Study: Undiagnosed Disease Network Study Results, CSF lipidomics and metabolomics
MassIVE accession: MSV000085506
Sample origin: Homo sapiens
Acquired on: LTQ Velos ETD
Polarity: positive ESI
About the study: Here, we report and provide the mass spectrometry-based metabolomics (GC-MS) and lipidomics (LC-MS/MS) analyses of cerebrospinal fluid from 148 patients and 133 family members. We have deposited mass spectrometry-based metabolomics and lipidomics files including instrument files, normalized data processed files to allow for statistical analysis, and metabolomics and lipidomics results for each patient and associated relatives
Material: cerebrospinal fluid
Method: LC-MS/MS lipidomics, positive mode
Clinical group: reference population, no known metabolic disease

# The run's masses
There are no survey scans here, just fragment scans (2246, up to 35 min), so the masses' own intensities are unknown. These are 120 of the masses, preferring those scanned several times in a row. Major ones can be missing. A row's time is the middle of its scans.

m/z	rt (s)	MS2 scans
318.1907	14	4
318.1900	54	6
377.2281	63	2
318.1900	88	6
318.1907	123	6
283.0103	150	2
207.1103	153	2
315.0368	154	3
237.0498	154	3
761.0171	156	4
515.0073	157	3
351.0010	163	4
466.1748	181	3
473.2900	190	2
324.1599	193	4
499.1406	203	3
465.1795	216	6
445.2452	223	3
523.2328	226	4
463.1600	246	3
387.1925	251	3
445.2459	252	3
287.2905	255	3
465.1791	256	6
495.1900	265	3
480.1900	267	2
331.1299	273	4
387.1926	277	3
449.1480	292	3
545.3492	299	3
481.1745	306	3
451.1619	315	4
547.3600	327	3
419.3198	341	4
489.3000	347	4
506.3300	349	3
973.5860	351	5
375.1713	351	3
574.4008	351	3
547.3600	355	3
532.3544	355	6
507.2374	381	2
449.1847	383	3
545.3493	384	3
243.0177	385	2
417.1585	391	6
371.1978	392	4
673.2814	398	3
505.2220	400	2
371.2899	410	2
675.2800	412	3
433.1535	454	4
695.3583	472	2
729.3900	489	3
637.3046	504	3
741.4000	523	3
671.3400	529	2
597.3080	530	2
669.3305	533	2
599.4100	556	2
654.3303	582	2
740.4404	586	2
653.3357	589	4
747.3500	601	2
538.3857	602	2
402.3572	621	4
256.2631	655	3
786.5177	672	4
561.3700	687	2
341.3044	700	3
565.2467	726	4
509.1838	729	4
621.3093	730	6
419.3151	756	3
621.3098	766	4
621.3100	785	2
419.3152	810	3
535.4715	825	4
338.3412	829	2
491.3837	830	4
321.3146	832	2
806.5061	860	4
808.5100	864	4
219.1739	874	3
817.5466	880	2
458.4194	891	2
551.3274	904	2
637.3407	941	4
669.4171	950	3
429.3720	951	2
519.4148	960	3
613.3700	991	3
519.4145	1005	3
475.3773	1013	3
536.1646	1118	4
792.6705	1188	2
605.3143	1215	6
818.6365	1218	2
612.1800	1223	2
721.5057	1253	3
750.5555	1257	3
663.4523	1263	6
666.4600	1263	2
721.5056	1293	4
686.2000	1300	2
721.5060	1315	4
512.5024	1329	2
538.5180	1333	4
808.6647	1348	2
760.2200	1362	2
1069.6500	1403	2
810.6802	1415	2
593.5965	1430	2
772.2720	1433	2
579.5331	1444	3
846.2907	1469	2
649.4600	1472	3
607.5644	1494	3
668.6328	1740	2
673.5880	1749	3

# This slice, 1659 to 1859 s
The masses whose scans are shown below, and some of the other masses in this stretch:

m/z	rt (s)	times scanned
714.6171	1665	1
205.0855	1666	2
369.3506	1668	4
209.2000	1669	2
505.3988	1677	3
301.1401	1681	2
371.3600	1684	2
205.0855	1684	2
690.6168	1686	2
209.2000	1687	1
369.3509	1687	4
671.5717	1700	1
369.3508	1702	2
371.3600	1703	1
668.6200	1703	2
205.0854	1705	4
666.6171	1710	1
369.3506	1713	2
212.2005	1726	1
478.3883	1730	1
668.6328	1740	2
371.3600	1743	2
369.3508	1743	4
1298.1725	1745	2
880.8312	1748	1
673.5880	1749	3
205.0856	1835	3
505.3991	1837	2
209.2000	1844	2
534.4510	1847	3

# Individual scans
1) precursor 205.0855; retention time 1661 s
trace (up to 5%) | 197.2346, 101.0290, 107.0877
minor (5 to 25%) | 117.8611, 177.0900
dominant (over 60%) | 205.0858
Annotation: Tentative composition C12H13O3+. This scan alone may not settle the call.

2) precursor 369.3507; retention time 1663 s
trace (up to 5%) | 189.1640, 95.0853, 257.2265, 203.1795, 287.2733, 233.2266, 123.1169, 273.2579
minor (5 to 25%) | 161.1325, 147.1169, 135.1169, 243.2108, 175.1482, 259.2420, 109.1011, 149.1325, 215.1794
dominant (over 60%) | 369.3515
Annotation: Composition C27H45+; not identified further. Likely class: Steroids and steroid derivatives.
Peaks: 95.0853 C7H11+; 109.1011 C8H13+; 123.1169 C9H15+; 135.1169 C10H15+; 147.1169 C11H15+; 149.1325 C11H17+; 161.1325 C12H17+; 175.1482 C13H19+; 189.1640 C14H21+; 203.1795 C15H23+; 215.1794 C16H23+; 233.2266 C17H29+; 243.2108 C18H27+; 257.2265 C19H29+; 259.2420 C19H31+; 273.2579 C20H33+ (loss of C7H12); 287.2733 C21H35+ (loss of C6H10); 369.3515 C27H45+ precursor

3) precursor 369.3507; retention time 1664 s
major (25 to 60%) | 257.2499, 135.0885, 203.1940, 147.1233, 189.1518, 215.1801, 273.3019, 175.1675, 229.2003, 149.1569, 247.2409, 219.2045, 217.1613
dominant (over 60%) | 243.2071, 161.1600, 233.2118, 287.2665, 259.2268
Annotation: Tentative composition C27H45+. This scan alone may not settle the call. Much of the strong signal is not assigned to this ion.

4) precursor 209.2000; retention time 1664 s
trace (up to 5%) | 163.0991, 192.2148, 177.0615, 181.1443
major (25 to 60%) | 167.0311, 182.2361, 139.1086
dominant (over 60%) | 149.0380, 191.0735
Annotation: Tentative composition C13H25N2+. This scan alone may not settle the call. Much of the strong signal is not assigned to this ion.

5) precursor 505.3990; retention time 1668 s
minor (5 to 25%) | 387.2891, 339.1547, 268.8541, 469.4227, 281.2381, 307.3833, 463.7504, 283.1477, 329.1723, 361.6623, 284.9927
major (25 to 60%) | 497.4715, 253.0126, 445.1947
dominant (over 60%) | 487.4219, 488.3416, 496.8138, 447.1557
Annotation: Tentative composition C30H53N2O4+. This scan alone may not settle the call.

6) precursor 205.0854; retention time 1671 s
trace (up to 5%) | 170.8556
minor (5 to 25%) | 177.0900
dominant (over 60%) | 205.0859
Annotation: Tentative composition C12H13O3+. This scan alone may not settle the call.
Peaks: 177.0900 C11H13O2+ (loss of CO); 205.0859 C12H13O3+ precursor

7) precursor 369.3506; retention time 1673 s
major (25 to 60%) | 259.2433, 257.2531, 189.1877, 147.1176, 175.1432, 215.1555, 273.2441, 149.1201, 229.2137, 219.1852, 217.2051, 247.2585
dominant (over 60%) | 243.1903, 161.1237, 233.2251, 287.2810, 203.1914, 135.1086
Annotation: Composition C27H45+; not identified further. This scan alone may not settle the call. Much of the strong signal is not assigned to this ion.

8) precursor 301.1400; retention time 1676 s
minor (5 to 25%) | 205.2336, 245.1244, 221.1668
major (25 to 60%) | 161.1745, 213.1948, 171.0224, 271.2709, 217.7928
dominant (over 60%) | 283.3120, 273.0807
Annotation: Tentative composition C16H22NaO4+. This scan alone may not settle the call.

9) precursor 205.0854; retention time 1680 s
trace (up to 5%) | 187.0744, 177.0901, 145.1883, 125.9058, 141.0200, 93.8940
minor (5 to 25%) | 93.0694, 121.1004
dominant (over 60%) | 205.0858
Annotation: Tentative composition C12H13O3+.
Peaks: 93.0694 C7H9+; 121.1004 C9H13+ (loss of C3O3); 177.0901 C11H13O2+ (loss of CO); 187.0744 C12H11O2+ (loss of H2O); 205.0858 C12H13O3+ precursor
Ranked candidates for C12H12O3 [M+H]+: 2-(2-oxocyclohexyl)cyclohexa-2,5-diene-1,4-dione, O=C1C=CC(=O)C(C2CCCCC2=O)=C1 0.26; none of these 0.74

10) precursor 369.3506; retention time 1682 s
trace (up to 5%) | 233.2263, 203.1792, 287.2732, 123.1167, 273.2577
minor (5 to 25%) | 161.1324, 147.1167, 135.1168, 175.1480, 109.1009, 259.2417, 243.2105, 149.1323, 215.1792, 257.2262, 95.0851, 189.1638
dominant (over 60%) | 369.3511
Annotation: Composition C27H45+; not identified further. Likely class: Steroids and steroid derivatives.
Peaks: 95.0851 C7H11+; 109.1009 C8H13+; 123.1167 C9H15+; 135.1168 C10H15+; 147.1167 C11H15+; 149.1323 C11H17+; 161.1324 C12H17+; 175.1480 C13H19+; 189.1638 C14H21+; 203.1792 C15H23+; 215.1792 C16H23+; 233.2263 C17H29+; 243.2105 C18H27+; 257.2262 C19H29+; 259.2417 C19H31+; 273.2577 C20H33+ (loss of C7H12); 287.2732 C21H35+ (loss of C6H10); 369.3511 C27H45+ precursor

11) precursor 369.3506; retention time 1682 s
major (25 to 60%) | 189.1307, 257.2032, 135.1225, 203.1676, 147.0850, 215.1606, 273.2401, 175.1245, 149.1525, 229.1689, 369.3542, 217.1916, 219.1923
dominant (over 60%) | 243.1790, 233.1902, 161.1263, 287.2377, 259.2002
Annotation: Tentative composition C27H45+. This scan alone may not settle the call. Much of the strong signal is not assigned to this ion.

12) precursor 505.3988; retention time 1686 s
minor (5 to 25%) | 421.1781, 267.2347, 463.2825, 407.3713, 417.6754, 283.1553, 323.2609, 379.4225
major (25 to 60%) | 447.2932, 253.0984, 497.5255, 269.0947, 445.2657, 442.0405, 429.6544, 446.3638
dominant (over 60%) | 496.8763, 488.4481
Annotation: Tentative composition C30H53N2O4+. This scan alone may not settle the call.

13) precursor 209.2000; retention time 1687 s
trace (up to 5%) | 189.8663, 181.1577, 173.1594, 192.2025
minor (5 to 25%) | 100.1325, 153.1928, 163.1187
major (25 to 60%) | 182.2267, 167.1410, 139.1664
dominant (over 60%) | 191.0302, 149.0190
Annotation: Tentative composition C13H25N2+. This scan alone may not settle the call. Much of the strong signal is not assigned to this ion.

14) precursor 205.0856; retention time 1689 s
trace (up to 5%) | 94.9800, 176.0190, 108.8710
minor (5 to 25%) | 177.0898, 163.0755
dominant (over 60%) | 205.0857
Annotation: Likely formula C12H12O3 ([M+H]+, ion C12H13O3+).

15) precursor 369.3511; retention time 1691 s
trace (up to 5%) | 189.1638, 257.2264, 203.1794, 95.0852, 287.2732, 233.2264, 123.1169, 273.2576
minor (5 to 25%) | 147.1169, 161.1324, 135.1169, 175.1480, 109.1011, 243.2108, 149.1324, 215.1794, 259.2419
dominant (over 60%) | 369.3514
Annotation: Composition C27H45+; not identified further. Likely class: Steroids and steroid derivatives.
Peaks: 95.0852 C7H11+; 109.1011 C8H13+; 123.1169 C9H15+; 135.1169 C10H15+; 147.1169 C11H15+; 149.1324 C11H17+; 161.1324 C12H17+; 175.1480 C13H19+; 189.1638 C14H21+; 203.1794 C15H23+; 215.1794 C16H23+; 233.2264 C17H29+; 243.2108 C18H27+; 257.2264 C19H29+; 259.2419 C19H31+; 273.2576 C20H33+ (loss of C7H12); 287.2732 C21H35+ (loss of C6H10); 369.3514 C27H45+ precursor

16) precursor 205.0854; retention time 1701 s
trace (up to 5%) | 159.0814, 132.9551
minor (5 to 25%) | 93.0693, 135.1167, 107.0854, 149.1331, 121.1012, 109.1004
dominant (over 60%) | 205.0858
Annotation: Composition C12H13O3+; not identified further.
Peaks: 93.0693 C7H9+; 107.0854 C8H11+ (loss of C4H2O3); 121.1012 C9H13+ (loss of C3O3); 159.0814 C11H11O+ (loss of CH2O2); 205.0858 C12H13O3+ precursor

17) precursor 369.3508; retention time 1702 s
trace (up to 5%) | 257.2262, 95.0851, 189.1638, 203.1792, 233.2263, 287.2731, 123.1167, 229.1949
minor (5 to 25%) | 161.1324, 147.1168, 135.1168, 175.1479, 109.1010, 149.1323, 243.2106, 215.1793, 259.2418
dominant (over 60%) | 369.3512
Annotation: Composition C27H45+; not identified further.
Peaks: 95.0851 C7H11+; 109.1010 C8H13+; 123.1167 C9H15+; 135.1168 C10H15+; 147.1168 C11H15+; 149.1323 C11H17+; 161.1324 C12H17+; 175.1479 C13H19+; 189.1638 C14H21+; 203.1792 C15H23+; 215.1793 C16H23+; 229.1949 C17H25+; 233.2263 C17H29+; 243.2106 C18H27+; 257.2262 C19H29+; 259.2418 C19H31+; 287.2731 C21H35+ (loss of C6H10); 369.3512 C27H45+ precursor

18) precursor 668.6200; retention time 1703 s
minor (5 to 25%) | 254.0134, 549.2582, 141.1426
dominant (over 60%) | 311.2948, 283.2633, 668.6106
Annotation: Composition C41H82NO5+; not identified further.
Peaks: 283.2633 C18H35O2+; 311.2948 C20H39O2+

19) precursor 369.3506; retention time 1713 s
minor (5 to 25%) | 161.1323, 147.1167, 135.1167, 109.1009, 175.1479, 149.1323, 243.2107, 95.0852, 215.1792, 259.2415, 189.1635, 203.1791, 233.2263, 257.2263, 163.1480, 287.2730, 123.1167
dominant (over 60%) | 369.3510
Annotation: Composition C27H45+; not identified further. Likely class: Steroids and steroid derivatives.
Peaks: 95.0852 C7H11+; 109.1009 C8H13+; 123.1167 C9H15+; 135.1167 C10H15+; 147.1167 C11H15+; 149.1323 C11H17+; 161.1323 C12H17+; 163.1480 C12H19+; 175.1479 C13H19+; 189.1635 C14H21+; 203.1791 C15H23+; 215.1792 C16H23+; 233.2263 C17H29+; 243.2107 C18H27+; 257.2263 C19H29+; 259.2415 C19H31+; 287.2730 C21H35+ (loss of C6H10); 369.3510 C27H45+ precursor

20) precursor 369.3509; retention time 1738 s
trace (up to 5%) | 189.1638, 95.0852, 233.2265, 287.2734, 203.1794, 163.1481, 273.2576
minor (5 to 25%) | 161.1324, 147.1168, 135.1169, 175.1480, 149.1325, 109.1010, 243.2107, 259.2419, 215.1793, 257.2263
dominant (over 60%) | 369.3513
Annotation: Composition C27H45+; not identified further.
Peaks: 95.0852 C7H11+; 109.1010 C8H13+; 135.1169 C10H15+; 147.1168 C11H15+; 149.1325 C11H17+; 161.1324 C12H17+; 163.1481 C12H19+; 175.1480 C13H19+; 189.1638 C14H21+; 203.1794 C15H23+; 215.1793 C16H23+; 233.2265 C17H29+; 243.2107 C18H27+; 257.2263 C19H29+; 259.2419 C19H31+; 273.2576 C20H33+ (loss of C7H12); 287.2734 C21H35+ (loss of C6H10); 369.3513 C27H45+ precursor

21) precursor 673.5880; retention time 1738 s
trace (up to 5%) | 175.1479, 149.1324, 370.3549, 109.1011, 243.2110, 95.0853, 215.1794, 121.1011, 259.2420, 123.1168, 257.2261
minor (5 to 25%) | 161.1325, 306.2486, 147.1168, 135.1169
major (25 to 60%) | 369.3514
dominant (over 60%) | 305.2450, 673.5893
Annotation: Likely formula C45H78O2 ([M+Na]+, ion C45H78NaO2+).
Peaks: 135.1169 C10H15+; 147.1168 C11H15+; 149.1324 C11H17+; 161.1325 C12H17+; 175.1479 C13H19+; 305.2450 C18H34NaO2+; 673.5893 C45H78NaO2+ precursor

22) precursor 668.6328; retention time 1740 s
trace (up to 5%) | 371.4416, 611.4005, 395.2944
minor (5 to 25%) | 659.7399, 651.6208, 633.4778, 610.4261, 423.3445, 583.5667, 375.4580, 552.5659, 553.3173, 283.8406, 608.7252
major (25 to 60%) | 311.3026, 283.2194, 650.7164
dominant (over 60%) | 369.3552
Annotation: [M+NH4]+ of CE 18:1, C45H78O2 (rule-based lipid annotation).
Peaks: 369.3552 C27H45+

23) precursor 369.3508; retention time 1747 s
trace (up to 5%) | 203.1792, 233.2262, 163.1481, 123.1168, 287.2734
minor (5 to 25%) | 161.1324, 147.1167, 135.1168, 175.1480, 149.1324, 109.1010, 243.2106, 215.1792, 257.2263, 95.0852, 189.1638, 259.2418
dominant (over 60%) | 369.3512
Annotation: Composition C27H45+; not identified further.
Peaks: 95.0852 C7H11+; 109.1010 C8H13+; 123.1168 C9H15+; 135.1168 C10H15+; 147.1167 C11H15+; 149.1324 C11H17+; 161.1324 C12H17+; 163.1481 C12H19+; 175.1480 C13H19+; 189.1638 C14H21+; 203.1792 C15H23+; 215.1792 C16H23+; 233.2262 C17H29+; 243.2106 C18H27+; 257.2263 C19H29+; 259.2418 C19H31+; 287.2734 C21H35+ (loss of C6H10); 369.3512 C27H45+ precursor

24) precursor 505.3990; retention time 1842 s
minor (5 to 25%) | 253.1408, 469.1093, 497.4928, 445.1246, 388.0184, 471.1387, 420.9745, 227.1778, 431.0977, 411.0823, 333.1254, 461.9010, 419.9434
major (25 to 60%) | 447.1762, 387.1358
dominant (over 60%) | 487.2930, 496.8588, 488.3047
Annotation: Tentative composition C30H53N2O4+. This scan alone may not settle the call. Much of the strong signal is not assigned to this ion.

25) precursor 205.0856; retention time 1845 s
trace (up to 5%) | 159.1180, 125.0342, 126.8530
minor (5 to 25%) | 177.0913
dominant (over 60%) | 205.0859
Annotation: Tentative composition C12H13O3+.

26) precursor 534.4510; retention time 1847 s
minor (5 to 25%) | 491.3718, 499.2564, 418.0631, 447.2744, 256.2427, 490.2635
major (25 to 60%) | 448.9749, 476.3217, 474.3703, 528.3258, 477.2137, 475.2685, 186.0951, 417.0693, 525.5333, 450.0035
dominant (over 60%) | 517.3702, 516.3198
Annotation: Tentative composition C33H60NO4+. This scan alone may not settle the call. Much of the strong signal is not assigned to this ion.

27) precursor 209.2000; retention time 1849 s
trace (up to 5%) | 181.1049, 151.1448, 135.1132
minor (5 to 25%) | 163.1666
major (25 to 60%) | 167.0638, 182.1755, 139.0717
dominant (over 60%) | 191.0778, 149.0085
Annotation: Likely siloxane background ion. This scan alone may not settle the call.

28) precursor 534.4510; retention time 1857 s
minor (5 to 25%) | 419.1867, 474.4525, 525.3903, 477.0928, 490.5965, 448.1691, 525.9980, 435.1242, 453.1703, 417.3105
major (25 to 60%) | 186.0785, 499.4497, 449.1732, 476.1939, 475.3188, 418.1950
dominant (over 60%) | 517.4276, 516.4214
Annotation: Tentative composition C33H60NO4+.

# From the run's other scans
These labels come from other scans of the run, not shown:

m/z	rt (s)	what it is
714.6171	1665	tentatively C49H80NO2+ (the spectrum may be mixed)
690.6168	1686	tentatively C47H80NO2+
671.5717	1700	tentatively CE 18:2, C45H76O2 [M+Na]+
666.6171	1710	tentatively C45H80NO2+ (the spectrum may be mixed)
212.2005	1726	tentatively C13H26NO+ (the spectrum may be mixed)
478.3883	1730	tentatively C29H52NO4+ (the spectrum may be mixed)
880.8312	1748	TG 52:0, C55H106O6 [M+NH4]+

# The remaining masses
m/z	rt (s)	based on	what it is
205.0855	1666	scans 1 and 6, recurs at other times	tentatively C12H13O3+ (perhaps background, or a peak's tail)
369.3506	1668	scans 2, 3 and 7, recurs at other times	C27H45+ (perhaps background, or a peak's tail)
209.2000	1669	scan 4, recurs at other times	tentatively C13H25N2+ (the spectrum may be mixed) (perhaps background, or a peak's tail)
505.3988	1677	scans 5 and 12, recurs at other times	tentatively C30H53N2O4+ (perhaps background, or a peak's tail)
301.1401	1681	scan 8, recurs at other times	tentatively C16H22NaO4+ (perhaps background, or a peak's tail)
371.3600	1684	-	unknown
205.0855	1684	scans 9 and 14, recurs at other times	probably C12H12O3 [M+H]+ (perhaps background, or a peak's tail)
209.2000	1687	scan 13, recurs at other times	tentatively C13H25N2+ (the spectrum may be mixed) (perhaps background, or a peak's tail)
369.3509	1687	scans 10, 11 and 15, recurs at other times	C27H45+ (perhaps background, or a peak's tail)
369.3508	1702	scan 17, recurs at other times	C27H45+ (perhaps background, or a peak's tail)
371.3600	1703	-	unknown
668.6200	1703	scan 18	C41H82NO5+
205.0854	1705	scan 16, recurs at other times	C12H13O3+ (perhaps background, or a peak's tail)
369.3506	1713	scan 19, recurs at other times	C27H45+ (perhaps background, or a peak's tail)
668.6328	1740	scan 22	CE 18:1, C45H78O2 [M+NH4]+
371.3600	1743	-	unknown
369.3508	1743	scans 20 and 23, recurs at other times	C27H45+ (perhaps background, or a peak's tail)
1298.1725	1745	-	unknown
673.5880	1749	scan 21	probably C45H78O2 [M+Na]+
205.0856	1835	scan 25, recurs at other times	tentatively C12H13O3+ (perhaps background, or a peak's tail)
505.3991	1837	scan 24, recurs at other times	tentatively C30H53N2O4+ (the spectrum may be mixed) (perhaps background, or a peak's tail)
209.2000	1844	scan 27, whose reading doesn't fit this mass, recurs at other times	unknown (perhaps background, or a peak's tail)
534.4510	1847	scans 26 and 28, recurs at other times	tentatively C33H60NO4+ (the spectrum may be mixed) (perhaps background, or a peak's tail)